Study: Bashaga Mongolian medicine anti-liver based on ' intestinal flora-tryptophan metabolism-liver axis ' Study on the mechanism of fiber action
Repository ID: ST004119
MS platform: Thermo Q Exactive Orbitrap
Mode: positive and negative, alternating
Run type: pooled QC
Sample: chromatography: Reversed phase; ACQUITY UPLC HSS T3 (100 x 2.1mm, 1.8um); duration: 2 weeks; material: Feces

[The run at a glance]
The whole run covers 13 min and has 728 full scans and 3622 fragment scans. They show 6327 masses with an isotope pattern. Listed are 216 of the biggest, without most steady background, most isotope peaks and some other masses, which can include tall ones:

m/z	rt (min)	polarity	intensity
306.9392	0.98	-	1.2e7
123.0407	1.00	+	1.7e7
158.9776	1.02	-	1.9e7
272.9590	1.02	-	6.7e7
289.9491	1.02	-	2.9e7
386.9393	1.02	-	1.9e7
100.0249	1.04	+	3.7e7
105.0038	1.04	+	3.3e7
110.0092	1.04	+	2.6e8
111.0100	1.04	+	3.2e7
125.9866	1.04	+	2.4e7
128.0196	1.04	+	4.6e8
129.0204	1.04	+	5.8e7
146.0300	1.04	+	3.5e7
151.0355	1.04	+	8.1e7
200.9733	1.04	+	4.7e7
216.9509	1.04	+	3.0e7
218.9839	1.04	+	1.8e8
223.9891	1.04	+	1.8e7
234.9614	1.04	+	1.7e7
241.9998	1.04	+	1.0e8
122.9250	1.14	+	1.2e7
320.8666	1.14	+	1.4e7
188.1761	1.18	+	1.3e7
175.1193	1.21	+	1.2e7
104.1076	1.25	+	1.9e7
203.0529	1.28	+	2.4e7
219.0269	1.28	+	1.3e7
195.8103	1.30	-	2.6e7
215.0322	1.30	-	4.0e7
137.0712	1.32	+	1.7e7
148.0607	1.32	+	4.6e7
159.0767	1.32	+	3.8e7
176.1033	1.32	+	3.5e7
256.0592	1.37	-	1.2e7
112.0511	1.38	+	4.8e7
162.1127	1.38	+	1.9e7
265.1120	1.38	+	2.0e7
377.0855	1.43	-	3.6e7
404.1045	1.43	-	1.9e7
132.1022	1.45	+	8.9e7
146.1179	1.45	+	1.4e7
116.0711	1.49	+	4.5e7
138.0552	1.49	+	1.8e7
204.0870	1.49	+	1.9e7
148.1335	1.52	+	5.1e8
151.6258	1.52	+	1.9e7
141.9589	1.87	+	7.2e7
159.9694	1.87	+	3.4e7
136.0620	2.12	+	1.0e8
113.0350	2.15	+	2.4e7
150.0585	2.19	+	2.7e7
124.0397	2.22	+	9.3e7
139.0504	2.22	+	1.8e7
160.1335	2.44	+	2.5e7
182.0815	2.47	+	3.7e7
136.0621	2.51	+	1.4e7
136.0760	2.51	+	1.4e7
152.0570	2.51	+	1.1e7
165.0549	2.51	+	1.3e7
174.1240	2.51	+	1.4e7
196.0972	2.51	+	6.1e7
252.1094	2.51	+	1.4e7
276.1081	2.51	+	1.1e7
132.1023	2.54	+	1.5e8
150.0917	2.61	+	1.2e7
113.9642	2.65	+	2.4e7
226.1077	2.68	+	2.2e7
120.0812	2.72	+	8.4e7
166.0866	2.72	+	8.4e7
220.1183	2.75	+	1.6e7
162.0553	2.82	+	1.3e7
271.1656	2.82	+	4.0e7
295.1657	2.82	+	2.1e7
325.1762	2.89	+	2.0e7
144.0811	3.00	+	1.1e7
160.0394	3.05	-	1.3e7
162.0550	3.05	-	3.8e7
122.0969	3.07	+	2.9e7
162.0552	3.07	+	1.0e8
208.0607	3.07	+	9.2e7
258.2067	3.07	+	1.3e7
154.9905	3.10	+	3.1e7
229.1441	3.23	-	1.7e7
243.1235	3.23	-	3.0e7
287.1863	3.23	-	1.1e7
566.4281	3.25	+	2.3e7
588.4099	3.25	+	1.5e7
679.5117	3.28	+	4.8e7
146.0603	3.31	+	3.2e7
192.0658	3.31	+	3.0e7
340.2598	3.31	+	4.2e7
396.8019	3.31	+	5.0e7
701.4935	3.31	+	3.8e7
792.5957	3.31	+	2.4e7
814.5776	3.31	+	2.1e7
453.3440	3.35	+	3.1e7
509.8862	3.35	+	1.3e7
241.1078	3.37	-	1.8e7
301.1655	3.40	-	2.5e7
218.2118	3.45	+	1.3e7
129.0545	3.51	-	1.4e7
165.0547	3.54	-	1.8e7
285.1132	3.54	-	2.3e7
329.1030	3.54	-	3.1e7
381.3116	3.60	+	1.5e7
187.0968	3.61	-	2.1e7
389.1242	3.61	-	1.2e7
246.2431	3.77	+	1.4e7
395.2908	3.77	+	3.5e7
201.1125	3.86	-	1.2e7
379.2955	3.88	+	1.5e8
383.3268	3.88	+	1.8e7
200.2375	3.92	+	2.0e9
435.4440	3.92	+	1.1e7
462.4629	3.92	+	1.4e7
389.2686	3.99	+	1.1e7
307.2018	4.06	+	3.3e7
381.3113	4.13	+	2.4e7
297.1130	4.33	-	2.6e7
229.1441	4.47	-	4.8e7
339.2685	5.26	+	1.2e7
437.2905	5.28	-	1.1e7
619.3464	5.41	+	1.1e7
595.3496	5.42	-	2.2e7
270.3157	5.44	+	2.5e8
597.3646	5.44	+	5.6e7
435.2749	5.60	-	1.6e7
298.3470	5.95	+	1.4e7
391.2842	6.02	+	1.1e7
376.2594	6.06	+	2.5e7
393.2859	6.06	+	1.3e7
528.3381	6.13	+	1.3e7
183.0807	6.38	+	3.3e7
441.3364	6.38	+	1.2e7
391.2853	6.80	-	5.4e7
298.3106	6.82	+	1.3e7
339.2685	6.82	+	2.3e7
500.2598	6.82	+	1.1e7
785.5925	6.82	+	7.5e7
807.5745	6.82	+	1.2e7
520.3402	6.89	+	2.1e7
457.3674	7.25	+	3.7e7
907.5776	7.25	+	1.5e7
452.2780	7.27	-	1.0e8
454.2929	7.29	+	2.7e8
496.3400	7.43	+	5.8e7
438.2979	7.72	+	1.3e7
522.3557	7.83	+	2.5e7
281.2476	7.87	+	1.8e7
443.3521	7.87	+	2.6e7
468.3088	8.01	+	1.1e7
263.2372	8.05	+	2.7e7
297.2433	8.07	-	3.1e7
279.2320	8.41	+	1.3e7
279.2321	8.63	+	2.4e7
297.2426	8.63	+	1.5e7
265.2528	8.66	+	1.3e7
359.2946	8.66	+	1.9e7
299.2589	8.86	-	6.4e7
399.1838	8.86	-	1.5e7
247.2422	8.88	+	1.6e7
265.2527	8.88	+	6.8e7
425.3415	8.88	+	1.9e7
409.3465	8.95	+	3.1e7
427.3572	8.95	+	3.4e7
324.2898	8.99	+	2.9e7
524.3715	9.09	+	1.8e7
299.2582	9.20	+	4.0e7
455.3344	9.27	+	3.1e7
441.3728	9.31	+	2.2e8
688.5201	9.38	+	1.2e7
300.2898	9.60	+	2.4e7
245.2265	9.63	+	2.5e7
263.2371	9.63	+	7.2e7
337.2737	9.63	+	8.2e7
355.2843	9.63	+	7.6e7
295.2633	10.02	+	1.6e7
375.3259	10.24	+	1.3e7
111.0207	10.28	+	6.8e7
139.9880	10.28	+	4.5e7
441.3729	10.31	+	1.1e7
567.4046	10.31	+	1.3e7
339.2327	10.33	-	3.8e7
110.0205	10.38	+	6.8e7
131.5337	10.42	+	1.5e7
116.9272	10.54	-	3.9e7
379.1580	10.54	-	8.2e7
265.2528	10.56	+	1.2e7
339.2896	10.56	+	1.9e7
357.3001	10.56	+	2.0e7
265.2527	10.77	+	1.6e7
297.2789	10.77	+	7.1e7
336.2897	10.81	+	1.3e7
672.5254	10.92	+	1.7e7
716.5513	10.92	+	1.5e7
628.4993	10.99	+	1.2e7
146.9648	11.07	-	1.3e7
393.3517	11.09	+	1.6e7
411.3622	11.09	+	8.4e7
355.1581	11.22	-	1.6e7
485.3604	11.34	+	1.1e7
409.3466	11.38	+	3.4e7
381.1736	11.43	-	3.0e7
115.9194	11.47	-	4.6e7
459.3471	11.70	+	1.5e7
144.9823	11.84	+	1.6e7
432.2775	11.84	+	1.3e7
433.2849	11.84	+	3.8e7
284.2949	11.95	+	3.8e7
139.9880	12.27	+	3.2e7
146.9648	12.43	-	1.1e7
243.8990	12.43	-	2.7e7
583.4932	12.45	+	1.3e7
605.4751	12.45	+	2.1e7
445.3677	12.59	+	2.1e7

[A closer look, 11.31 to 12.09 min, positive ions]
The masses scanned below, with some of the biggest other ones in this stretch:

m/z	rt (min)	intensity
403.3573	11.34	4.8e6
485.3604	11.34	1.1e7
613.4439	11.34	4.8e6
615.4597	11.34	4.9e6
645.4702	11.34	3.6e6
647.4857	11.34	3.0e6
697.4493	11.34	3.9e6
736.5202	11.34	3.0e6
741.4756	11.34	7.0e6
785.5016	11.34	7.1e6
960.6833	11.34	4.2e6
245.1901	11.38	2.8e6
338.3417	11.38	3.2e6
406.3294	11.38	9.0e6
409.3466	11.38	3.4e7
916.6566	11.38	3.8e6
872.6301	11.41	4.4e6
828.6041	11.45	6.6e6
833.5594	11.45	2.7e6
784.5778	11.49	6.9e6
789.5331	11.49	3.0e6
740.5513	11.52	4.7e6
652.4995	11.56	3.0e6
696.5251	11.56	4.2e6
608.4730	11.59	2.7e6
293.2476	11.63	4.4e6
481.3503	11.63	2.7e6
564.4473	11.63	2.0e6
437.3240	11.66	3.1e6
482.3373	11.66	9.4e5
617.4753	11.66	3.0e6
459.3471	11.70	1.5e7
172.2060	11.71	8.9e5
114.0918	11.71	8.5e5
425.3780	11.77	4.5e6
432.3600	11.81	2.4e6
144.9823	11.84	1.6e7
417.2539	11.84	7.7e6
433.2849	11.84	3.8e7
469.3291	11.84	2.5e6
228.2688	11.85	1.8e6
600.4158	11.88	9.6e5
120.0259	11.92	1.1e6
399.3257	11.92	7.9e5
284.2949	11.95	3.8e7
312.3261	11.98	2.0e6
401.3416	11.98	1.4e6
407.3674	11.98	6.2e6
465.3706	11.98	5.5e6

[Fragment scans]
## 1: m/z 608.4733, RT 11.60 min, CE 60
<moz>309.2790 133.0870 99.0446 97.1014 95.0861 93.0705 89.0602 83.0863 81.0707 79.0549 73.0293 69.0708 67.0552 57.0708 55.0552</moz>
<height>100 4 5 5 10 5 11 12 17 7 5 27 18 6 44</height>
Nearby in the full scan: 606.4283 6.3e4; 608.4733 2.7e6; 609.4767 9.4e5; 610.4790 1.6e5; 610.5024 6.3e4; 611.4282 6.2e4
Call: C32H66NO9+; most likely C32H62O9 as [M+NH4]+. No structure assigned. Likely class: Fatty Acyls.
Candidates for C32H62O9 [M+NH4]+, with the chance of each:
- 0.18 CCCCCCCCC=CCCCCCCCC(=O)OCCOCCOCCOCCOCCOCCOCCO (in silico)
- 0.82 none of these
Annotated peaks:
- m/z 99.0446 C5H7O2+
- m/z 97.1014 C7H13+
- m/z 95.0861 C7H11+
- m/z 93.0705 C7H9+
- m/z 83.0863 C6H11+
- m/z 81.0707 C6H9+
- m/z 79.0549 C6H7+
- m/z 73.0293 C3H5O2+
- m/z 69.0708 C5H9+
- m/z 67.0552 C5H7+
- m/z 57.0708 C4H9+
- m/z 55.0552 C4H7+

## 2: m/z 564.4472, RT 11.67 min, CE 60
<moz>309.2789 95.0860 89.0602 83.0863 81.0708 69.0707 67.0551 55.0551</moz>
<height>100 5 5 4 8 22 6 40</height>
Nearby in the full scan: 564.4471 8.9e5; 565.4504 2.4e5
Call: The ion is C30H62NO8+.

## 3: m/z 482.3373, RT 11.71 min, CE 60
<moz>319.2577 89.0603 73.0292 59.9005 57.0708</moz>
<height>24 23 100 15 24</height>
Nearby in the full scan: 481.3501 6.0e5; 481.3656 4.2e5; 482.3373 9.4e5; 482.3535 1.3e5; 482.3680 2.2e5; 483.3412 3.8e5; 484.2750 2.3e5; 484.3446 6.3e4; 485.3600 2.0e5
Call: Small ions: 89.0603 C4H9O2+, 73.0292 C3H5O2+.

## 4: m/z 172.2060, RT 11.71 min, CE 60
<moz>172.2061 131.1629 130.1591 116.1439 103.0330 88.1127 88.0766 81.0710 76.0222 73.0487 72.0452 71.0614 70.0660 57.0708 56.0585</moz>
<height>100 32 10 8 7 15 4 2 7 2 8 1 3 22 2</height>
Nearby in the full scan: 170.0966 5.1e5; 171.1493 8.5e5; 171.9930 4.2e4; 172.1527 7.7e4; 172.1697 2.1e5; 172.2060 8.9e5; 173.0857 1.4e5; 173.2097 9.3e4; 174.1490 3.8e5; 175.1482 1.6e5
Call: C11H26N+; most likely C11H25N as [M+H]+. No structure assigned.

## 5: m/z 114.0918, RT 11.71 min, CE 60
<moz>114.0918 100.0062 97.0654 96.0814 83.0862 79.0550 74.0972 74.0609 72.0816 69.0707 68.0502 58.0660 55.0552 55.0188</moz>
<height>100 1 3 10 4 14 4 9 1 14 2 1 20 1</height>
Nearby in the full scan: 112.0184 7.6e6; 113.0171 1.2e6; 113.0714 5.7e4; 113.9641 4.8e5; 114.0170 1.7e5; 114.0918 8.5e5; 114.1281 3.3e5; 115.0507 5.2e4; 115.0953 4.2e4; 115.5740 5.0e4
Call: Tentatively Caprolactam, OC1=NCCCCC1 (C6H11NO, [M+H]+). The spectrum may be mixed.
Candidates for C6H11NO [M+H]+, with the chance of each:
- 0.70 Caprolactam, OC1=NCCCCC1
- 0.07 Cyclohexanone oxime, ON=C1CCCCC1
- 0.23 none of these
Annotated peaks:
- m/z 114.0918 C6H12NO+ (precursor)
- m/z 97.0654 C6H9O+ (loss of NH3)
- m/z 96.0814 C6H10N+ (loss of H2O)
- m/z 79.0550 C6H7+ (loss of H2O + NH3)
- m/z 74.0609 C3H8NO+ (loss of C3H4)
- m/z 72.0816 C4H10N+ (loss of C2H2O)
- m/z 69.0707 C5H9+ (loss of CH3NO)
- m/z 68.0502 C4H6N+ (loss of C2H6O)
- m/z 58.0660 C3H8N+ (loss of C3H4O)
- m/z 55.0552 C4H7+ (loss of C2H5NO)
- m/z 55.0188 C3H3O+ (loss of C3H9N)

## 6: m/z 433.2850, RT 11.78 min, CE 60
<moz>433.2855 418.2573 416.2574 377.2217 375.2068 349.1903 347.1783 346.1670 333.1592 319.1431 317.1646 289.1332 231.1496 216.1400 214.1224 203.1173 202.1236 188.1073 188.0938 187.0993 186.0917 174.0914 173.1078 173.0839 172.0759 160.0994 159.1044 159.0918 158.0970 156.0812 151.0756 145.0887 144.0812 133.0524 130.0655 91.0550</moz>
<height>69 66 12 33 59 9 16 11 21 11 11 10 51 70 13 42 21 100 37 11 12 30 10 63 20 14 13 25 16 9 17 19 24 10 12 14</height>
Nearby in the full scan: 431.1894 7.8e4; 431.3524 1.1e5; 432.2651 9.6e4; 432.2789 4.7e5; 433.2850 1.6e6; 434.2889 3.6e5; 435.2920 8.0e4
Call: Likely CCOc1ccc2c(c1)C(C)=CC(C)(C)N2c1cc(OCC)cc2c1NC(C)(C)C=C2C (C28H36N2O2, [M+H]+).
Candidates for C28H36N2O2 [M+H]+, with the chance of each:
- 0.73 CCOc1ccc2c(c1)C(C)=CC(C)(C)N2c1cc(OCC)cc2c1NC(C)(C)C=C2C
- 0.27 none of these
Annotated peaks:
- m/z 433.2855 C28H37N2O2+ (precursor)
- m/z 347.1783 C22H23N2O2+ (loss of C6H14)
- m/z 231.1496 C14H19N2O+
- m/z 216.1400 C14H18NO+
- m/z 202.1236 C13H16NO+
- m/z 188.1073 C12H14NO+
- m/z 187.0993 C12H13NO+•
- m/z 186.0917 C12H12NO+
- m/z 174.0914 C11H12NO+
- m/z 173.1078 C11H13N2+
- m/z 173.0839 C11H11NO+•
- m/z 172.0759 C11H10NO+
- m/z 160.0994 C10H12N2+•
- m/z 159.1044 C11H13N+•
- m/z 159.0918 C10H11N2+
- m/z 158.0970 C11H12N+
- m/z 156.0812 C11H10N+
- m/z 151.0756 C9H11O2+
- m/z 145.0887 C10H11N+•
- m/z 144.0812 C10H10N+
- m/z 130.0655 C9H8N+
- m/z 91.0550 C7H7+

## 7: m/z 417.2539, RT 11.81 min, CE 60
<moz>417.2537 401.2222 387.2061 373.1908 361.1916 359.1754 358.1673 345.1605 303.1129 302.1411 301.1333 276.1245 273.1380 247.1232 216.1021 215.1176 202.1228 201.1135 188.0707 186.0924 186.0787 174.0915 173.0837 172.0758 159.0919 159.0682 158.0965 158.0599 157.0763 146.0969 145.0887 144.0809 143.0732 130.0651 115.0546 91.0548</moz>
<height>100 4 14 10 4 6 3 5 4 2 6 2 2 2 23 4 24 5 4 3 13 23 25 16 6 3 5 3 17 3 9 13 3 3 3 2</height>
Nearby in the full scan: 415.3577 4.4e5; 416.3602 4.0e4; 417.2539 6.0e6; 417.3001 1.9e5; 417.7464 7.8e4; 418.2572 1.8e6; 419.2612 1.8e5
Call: Small ions: 146.0969 C10H12N+, 115.0546 C9H7+, 91.0548 C7H7+.

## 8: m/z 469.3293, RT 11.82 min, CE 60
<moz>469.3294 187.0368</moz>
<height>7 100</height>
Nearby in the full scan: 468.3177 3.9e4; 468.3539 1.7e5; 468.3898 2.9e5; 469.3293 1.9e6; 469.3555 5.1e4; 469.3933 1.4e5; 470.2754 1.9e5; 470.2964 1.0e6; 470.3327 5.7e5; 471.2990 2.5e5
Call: Best ion formula, uncertain: C28H46NaO4+. Another ion of the same compound would help confirm this.
Annotated peaks:
- m/z 469.3294 C28H46NaO4+ (precursor)
- m/z 187.0368 C9H8NaO3+

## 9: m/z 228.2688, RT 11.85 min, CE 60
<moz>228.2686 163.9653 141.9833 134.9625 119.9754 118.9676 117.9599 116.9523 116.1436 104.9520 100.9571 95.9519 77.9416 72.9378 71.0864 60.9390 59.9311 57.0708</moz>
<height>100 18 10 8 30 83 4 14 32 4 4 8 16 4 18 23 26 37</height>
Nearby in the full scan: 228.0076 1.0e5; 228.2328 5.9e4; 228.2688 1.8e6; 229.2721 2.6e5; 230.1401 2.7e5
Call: Best ion formula, uncertain: C15H34N+. Some main peaks are unassigned, so the spectrum may be mixed.

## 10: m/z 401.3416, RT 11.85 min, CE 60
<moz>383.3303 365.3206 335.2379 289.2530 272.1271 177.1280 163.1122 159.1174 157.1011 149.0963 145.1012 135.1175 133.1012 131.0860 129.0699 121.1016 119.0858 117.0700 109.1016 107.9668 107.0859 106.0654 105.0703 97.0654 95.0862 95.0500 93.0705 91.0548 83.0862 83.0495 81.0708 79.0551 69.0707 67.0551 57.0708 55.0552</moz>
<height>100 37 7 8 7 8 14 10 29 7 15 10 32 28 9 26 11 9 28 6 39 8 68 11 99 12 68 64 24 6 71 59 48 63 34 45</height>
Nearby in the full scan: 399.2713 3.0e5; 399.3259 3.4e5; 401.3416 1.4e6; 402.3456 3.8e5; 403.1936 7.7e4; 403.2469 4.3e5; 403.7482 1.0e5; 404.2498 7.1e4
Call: The ion is C27H45O2+. Likely class: Steroids and steroid derivatives.
Candidates for C27H44O2 [M+H]+, with the chance of each:
- 0.20 alfacalcidol, C=C1C(=CC=C2CCCC3(C)C2CCC3C(C)CCCC(C)C)CC(O)CC1O
- 0.09 Calcidiol, C=C1CCC(O)CC1=CC=C1CCCC2(C)C1CCC2C(C)CCCC(C)(C)O
- 0.06 C=C1C(=CC=C2CCCC3(C)C2CCC3C(C)CCCC(C)(C)O)CCCC1O
- 0.06 C=C1CC(O)C(O)CC1=CC=C1CCCC2(C)C1CCC2C(C)CCCC(C)C
- 0.59 none of these
Annotated peaks:
- m/z 177.1280 C12H17O+
- m/z 163.1122 C11H15O+
- m/z 159.1174 C12H15+
- m/z 157.1011 C12H13+
- m/z 149.0963 C10H13O+
- m/z 145.1012 C11H13+
- m/z 135.1175 C10H15+
- m/z 133.1012 C10H13+
- m/z 131.0860 C10H11+
- m/z 129.0699 C10H9+
- m/z 121.1016 C9H13+
- m/z 119.0858 C9H11+
- m/z 117.0700 C9H9+
- m/z 109.1016 C8H13+
- m/z 107.0859 C8H11+
- m/z 105.0703 C8H9+
- m/z 97.0654 C6H9O+
- m/z 95.0862 C7H11+
- m/z 95.0500 C6H7O+
- m/z 93.0705 C7H9+
- m/z 91.0548 C7H7+
- m/z 83.0862 C6H11+
- m/z 83.0495 C5H7O+
- m/z 81.0708 C6H9+
- m/z 79.0551 C6H7+
- m/z 69.0707 C5H9+
- m/z 67.0551 C5H7+
- m/z 57.0708 C4H9+
- m/z 55.0552 C4H7+

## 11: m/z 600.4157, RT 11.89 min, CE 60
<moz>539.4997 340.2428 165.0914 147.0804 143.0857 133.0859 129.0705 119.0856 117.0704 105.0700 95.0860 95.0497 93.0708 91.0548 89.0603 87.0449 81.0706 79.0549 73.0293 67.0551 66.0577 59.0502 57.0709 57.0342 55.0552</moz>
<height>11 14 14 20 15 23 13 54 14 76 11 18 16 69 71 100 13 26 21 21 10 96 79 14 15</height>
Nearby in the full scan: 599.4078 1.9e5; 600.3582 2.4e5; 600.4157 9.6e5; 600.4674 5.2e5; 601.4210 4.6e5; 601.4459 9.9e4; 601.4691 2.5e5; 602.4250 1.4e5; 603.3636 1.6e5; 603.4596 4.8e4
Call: Small ions: 129.0705 C10H9+, 117.0704 C9H9+, 105.0700 C8H9+, 95.0860 C7H11+, 95.0497 C6H7O+, 93.0708 C7H9+, 91.0548 C7H7+, 89.0603 C4H9O2+, 87.0449 C4H7O2+, 81.0706 C6H9+, 79.0549 C6H7+, 73.0293 C3H5O2+, 67.0551 C5H7+, 57.0342 C3H5O+.

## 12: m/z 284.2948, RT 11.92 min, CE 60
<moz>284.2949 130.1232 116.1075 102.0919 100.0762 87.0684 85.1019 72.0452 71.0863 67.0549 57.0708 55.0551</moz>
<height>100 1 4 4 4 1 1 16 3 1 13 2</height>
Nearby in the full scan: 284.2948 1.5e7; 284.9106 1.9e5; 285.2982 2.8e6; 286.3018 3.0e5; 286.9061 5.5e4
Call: [M+H]+ of C18H37NO; a weak lead is N,N-dimethylhexadecanamide, CCCCCCCCCCCCCCCC(=O)N(C)C or something close to it.
Annotated peaks:
- m/z 284.2949 C18H38NO+ (precursor)
- m/z 130.1232 C7H16NO+
- m/z 116.1075 C6H14NO+
- m/z 102.0919 C5H12NO+
- m/z 100.0762 C5H10NO+
- m/z 85.1019 C6H13+
- m/z 72.0452 C3H6NO+
- m/z 71.0863 C5H11+
- m/z 67.0549 C5H7+
- m/z 57.0708 C4H9+
- m/z 55.0551 C4H7+

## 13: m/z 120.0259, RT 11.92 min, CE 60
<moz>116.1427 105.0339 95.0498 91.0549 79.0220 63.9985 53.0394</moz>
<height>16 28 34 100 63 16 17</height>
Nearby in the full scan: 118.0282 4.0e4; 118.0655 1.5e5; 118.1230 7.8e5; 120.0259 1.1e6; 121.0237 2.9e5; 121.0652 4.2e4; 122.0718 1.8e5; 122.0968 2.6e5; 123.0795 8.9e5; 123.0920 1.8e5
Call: No annotation.

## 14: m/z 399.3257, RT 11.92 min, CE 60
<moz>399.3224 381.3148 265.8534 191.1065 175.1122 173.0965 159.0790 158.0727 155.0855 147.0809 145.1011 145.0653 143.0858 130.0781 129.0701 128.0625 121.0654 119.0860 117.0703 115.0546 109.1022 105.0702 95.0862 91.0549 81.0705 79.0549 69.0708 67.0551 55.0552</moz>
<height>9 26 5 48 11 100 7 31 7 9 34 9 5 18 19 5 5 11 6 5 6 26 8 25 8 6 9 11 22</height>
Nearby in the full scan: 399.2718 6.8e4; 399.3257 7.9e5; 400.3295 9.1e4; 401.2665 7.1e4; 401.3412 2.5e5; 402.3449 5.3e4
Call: [M+H]+ of C27H42O2; a weak lead is CC(C)CCCC(C)C1CCC2C3=C(CCC21C)C1(C)CCC(O)CC1=CC3=O or something close to it.
Candidates for C27H42O2 [M+H]+, with the chance of each:
- 0.19 CC(C)CCCC(C)C1CCC2C3=C(CCC21C)C1(C)CCC(O)CC1=CC3=O
- 0.06 CC1=C(C=CC2=CCCC3(C)C2CCC3C(C)CCCC(C)C)CC(O)CC1=O
- 0.06 CC(C)CCCC(C)C1CCC2C3C=CC4=CC(=O)CC(O)C4(C)C3CCC12C
- 0.69 none of these
Annotated peaks:
- m/z 175.1122 C12H15O+
- m/z 173.0965 C12H13O+
- m/z 158.0727 C11H10O+•
- m/z 155.0855 C12H11+
- m/z 147.0809 C10H11O+
- m/z 145.1011 C11H13+
- m/z 145.0653 C10H9O+
- m/z 143.0858 C11H11+
- m/z 130.0781 C10H10+•
- m/z 129.0701 C10H9+
- m/z 121.0654 C8H9O+
- m/z 119.0860 C9H11+
- m/z 117.0703 C9H9+
- m/z 115.0546 C9H7+
- m/z 109.1022 C8H13+
- m/z 105.0702 C8H9+
- m/z 95.0862 C7H11+
- m/z 91.0549 C7H7+
- m/z 81.0705 C6H9+
- m/z 79.0549 C6H7+
- m/z 69.0708 C5H9+
- m/z 67.0551 C5H7+
- m/z 55.0552 C4H7+

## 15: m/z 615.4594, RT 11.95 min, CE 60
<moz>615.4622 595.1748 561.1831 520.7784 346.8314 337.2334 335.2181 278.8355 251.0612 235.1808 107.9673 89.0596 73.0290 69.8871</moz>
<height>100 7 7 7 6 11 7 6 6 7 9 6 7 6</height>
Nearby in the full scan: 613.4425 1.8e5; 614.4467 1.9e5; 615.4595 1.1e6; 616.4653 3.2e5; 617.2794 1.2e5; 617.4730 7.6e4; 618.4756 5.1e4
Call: Best ion formula, uncertain: C36H64NaO6+. This scan alone may not settle the call.

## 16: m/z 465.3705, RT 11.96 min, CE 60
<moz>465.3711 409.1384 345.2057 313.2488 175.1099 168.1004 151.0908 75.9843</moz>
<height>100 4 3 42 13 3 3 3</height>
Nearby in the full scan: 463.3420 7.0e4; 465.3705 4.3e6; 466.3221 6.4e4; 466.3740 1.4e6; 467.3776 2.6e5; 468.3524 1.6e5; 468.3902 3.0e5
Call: Best ion formula, uncertain: C30H50NaO2+.

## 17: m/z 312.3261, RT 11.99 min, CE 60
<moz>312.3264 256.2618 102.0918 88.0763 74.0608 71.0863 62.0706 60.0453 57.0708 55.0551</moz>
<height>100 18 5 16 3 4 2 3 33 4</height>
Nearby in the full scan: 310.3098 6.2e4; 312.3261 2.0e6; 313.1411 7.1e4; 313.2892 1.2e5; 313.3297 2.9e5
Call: [M+H]+ of C20H41NO; a weak lead is N-(4-methylpentyl)tetradecanamide, CCCCCCCCCCCCCC(=O)NCCCC(C)C or something close to it. Likely class: Fatty Acyls.
Annotated peaks:
- m/z 312.3264 C20H42NO+ (precursor)
- m/z 102.0918 C5H12NO+
- m/z 88.0763 C4H10NO+
- m/z 74.0608 C3H8NO+
- m/z 71.0863 C5H11+
- m/z 60.0453 C2H6NO+
- m/z 57.0708 C4H9+
- m/z 55.0551 C4H7+

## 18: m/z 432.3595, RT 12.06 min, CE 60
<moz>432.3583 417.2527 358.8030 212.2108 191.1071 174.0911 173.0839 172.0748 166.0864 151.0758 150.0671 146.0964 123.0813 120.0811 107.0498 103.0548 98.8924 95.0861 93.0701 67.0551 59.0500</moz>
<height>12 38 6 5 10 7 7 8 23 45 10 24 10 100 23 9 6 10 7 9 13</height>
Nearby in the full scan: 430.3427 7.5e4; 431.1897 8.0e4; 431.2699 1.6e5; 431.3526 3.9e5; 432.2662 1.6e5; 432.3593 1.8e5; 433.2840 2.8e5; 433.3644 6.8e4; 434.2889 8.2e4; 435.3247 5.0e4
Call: Small ions: 123.0813 C8H11O+, 120.0811 C8H10N+, 107.0498 C7H7O+, 103.0548 C8H7+, 95.0861 C7H11+, 93.0701 C7H9+, 67.0551 C5H7+.

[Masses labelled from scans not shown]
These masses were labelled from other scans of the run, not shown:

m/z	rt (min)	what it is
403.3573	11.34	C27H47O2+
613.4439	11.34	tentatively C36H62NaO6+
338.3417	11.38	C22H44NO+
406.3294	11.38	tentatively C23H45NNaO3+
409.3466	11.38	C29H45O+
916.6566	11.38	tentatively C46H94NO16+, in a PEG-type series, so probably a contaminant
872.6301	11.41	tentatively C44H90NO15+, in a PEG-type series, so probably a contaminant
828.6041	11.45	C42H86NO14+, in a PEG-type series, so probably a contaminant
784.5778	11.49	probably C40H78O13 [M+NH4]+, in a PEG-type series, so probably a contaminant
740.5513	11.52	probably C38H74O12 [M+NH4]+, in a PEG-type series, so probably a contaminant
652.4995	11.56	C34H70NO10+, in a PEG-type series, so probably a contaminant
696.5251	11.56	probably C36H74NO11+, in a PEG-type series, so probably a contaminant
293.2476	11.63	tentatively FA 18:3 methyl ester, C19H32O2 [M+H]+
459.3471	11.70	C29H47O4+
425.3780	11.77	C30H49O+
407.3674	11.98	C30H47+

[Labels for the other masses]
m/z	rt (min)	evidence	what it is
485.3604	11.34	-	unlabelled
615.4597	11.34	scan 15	tentatively C36H64NaO6+
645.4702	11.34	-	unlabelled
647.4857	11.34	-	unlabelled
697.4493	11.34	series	probably a PEG-type polymer or detergent, one of a series 44.026 Da apart in neutral mass
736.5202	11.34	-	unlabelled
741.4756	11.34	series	probably a PEG-type polymer or detergent, one of a series 44.026 Da apart in neutral mass
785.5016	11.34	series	probably a PEG-type polymer or detergent, one of a series 44.026 Da apart in neutral mass
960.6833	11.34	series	probably a PEG-type polymer or detergent, one of a series 44.026 Da apart in neutral mass
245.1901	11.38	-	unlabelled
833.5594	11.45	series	probably a PEG-type polymer or detergent, one of a series 44.026 Da apart in neutral mass
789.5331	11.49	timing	probably [M+Na]+ of the molecule that gives 784.5778 (C40H78O13), in a PEG-type series, so probably a contaminant
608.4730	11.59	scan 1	probably C32H62O9 [M+NH4]+, in a PEG-type series, so probably a contaminant
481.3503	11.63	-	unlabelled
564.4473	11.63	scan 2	probably C30H62NO8+, in a PEG-type series, so probably a contaminant
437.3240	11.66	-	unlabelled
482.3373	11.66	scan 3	unlabelled
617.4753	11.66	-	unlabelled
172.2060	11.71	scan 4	probably C11H25N [M+H]+
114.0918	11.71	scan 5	tentatively Caprolactam, C6H11NO [M+H]+ (the spectrum may be mixed), usually a lab contaminant
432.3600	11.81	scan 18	unlabelled
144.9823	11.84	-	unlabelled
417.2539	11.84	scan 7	unlabelled
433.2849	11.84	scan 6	likely CCOc1ccc2c(c1)C(C)=CC(C)(C)N2c1cc(OCC)cc2c1NC(C)(C)C=C2C, C28H36N2O2 [M+H]+, usually a lab contaminant
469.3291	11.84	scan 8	tentatively C28H46NaO4+
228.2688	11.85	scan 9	tentatively C15H34N+ (the spectrum may be mixed)
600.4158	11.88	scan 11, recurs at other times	unlabelled (perhaps background, or a peak's tail)
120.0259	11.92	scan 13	unlabelled
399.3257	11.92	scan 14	tentatively CC(C)CCCC(C)C1CCC2C3=C(CCC21C)C1(C)CCC(O)CC1=CC3=O or an isomer, C27H42O2 [M+H]+
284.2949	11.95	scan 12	tentatively N,N-dimethylhexadecanamide or an isomer, C18H37NO [M+H]+, usually a lab contaminant
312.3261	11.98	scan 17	tentatively N-(4-methylpentyl)tetradecanamide or an isomer, C20H41NO [M+H]+
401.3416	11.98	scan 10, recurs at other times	C27H45O2+ (perhaps background, or a peak's tail)
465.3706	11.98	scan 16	tentatively C30H50NaO2+

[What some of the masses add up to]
- At 11.49 min, 2 masses probably come from one molecule, C40H78O13, in a PEG-type series, so probably a contaminant: 784.5778 [M+NH4]+ and 789.5331 [M+Na]+.